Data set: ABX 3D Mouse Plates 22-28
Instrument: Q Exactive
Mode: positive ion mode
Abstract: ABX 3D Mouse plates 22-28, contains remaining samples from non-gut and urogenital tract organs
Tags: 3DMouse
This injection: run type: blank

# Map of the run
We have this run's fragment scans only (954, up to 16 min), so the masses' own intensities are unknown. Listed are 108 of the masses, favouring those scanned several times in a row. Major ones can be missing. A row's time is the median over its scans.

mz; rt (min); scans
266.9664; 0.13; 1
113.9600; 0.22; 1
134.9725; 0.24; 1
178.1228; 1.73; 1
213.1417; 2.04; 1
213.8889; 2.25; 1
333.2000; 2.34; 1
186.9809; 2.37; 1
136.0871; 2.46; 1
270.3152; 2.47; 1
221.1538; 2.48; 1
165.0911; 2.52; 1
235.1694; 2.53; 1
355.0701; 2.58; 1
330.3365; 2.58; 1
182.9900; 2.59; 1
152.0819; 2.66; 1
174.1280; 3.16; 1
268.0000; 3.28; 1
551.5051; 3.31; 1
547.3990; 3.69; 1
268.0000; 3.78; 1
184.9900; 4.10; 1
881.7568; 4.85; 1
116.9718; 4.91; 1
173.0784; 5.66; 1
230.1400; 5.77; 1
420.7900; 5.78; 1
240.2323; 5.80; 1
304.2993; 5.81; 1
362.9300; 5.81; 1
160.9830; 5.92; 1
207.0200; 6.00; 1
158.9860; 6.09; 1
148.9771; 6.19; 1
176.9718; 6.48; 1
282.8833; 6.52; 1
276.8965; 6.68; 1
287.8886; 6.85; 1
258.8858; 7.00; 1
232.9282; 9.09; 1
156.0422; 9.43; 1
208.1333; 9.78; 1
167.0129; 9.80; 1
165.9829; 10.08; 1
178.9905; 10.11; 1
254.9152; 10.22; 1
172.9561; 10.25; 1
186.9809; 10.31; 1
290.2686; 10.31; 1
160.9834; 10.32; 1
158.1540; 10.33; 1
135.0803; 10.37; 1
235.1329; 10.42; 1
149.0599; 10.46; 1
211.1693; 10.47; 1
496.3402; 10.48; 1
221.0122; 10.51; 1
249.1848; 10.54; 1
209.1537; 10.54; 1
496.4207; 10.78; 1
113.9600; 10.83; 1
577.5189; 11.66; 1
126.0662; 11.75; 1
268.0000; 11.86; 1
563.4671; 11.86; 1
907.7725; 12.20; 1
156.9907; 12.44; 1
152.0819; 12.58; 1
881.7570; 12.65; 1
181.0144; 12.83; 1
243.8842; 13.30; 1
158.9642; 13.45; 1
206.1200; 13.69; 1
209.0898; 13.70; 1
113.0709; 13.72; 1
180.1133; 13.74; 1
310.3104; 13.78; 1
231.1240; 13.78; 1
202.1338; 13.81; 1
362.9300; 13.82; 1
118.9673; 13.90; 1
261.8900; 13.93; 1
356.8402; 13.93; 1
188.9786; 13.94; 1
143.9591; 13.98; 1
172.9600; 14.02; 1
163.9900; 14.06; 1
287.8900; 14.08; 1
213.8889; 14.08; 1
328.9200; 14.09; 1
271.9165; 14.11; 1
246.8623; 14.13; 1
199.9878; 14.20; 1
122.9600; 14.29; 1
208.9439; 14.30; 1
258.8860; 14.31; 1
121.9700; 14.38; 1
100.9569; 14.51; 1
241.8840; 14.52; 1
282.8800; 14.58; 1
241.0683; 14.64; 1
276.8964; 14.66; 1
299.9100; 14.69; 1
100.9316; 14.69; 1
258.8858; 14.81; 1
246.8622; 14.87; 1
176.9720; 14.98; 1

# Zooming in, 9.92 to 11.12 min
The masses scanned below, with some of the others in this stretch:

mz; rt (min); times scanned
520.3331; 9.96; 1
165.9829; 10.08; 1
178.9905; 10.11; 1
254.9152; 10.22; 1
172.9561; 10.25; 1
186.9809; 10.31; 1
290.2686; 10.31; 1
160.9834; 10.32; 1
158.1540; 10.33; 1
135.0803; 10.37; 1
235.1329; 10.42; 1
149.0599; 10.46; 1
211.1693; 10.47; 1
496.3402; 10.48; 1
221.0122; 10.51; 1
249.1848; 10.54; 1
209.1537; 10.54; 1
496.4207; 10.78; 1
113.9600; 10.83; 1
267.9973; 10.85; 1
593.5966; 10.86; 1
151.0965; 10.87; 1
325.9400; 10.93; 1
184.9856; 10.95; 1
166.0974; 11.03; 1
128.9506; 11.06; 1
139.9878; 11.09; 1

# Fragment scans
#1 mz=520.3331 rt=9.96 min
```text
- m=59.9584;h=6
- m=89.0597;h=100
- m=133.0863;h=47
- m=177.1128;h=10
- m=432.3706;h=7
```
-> Likely undecaethylene glycol, OCCOCCOCCOCCOCCOCCOCCOCCOCCOCCOCCO (C22H46O12, [M+NH4]+). Confidence 0.89. Class: Organooxygen compounds.
Peak formulas, by exact mass:
m/z 177.1128 C8H17O4+
m/z 133.0863 C6H13O3+
m/z 89.0597 C4H9O2+
Ranked candidates for C22H46O12 [M+NH4]+:
undecaethylene glycol, OCCOCCOCCOCCOCCOCCOCCOCCOCCOCCOCCO: 0.89
something else: 0.11

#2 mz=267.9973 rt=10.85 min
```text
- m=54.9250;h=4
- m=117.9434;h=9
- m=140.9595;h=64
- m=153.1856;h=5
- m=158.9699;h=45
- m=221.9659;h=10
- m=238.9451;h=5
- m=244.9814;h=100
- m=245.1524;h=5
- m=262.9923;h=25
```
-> Reads as inorganic or metal-containing ion. Confidence 0.80.

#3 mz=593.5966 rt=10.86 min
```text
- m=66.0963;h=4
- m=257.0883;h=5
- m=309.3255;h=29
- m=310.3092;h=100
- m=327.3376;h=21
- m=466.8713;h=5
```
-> Tentatively CCCCCCCCCCCCCCCCCC(=O)NCCNC(=O)CCCCCCCCCCCCCCCCC or a related isomer (C38H76N2O2, [M+H]+). Confidence 0.52. Class: Fatty Acyls.
Peak formulas, by exact mass:
m/z 327.3376 C20H43N2O+
m/z 310.3092 C20H40NO+
m/z 309.3255 C20H41N2+
Ranked candidates for C38H76N2O2 [M+H]+:
CCCCCCCCCCCCCCCCCC(=O)NCCNC(=O)CCCCCCCCCCCCCCCCC: 0.44
something else: 0.56

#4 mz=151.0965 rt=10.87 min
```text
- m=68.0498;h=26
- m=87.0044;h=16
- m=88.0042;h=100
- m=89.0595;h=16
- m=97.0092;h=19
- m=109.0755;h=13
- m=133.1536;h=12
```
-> Unknown.

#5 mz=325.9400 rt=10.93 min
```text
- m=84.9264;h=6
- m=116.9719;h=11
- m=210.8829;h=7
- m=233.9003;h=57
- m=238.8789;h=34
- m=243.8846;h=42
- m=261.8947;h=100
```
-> Reads as inorganic or metal-containing ion. Confidence 0.80.

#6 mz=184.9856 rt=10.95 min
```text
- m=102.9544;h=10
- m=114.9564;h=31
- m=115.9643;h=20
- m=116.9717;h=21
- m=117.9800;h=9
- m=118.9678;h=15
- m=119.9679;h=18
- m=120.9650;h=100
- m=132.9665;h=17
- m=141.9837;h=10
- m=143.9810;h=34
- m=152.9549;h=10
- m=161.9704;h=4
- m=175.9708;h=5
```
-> Reads as inorganic or metal-containing ion. Confidence 0.80.

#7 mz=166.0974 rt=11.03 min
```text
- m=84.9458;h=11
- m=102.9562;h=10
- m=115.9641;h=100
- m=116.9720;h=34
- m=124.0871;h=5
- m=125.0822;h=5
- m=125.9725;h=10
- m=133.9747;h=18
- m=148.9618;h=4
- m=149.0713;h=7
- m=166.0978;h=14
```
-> The ion is C8H12N3O+. A better scan would help confirm this. Some main peaks are unassigned, so the spectrum may be mixed.

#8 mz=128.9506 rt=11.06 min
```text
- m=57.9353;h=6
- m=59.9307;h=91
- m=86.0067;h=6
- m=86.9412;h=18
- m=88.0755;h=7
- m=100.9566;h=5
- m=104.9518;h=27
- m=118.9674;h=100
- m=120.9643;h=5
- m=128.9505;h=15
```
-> Reads as inorganic or metal-containing ion. Confidence 0.80.

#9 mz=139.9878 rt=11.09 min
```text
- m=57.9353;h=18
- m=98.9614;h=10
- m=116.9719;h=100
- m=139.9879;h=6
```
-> Reads as inorganic or metal-containing ion. Confidence 0.80.

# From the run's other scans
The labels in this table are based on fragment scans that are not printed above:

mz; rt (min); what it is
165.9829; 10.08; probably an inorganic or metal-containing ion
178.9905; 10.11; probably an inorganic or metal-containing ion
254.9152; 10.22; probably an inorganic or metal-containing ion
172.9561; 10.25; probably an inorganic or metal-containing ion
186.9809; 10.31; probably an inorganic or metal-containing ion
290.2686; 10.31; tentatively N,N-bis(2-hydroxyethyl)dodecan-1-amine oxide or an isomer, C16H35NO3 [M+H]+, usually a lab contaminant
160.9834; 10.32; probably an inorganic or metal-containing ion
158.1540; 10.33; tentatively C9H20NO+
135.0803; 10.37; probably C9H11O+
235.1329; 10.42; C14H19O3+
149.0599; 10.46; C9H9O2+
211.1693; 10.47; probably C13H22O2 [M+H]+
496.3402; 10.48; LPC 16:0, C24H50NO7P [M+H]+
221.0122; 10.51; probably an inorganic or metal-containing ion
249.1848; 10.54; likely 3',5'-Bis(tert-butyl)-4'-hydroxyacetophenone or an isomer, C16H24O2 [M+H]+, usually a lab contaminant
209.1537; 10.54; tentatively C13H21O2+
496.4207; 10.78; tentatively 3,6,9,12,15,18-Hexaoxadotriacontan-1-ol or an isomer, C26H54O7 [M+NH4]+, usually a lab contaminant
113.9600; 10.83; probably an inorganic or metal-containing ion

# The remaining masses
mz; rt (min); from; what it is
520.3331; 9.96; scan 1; likely undecaethylene glycol, C22H46O12 [M+NH4]+, usually a lab contaminant
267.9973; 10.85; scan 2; probably an inorganic or metal-containing ion
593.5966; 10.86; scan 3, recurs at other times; tentatively CCCCCCCCCCCCCCCCCC(=O)NCCNC(=O)CCCCCCCCCCCCCCCCC or an isomer, C38H76N2O2 [M+H]+, usually a lab contaminant (perhaps background, or a peak's tail)
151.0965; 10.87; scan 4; unknown
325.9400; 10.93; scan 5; probably an inorganic or metal-containing ion
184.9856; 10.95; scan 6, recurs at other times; probably an inorganic or metal-containing ion (perhaps background, or a peak's tail)
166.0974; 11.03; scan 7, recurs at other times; probably C8H12N3O+ (the spectrum may be mixed) (perhaps background, or a peak's tail)
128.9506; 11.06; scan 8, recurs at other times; probably an inorganic or metal-containing ion (perhaps background, or a peak's tail)
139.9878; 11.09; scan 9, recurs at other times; probably an inorganic or metal-containing ion (perhaps background, or a peak's tail)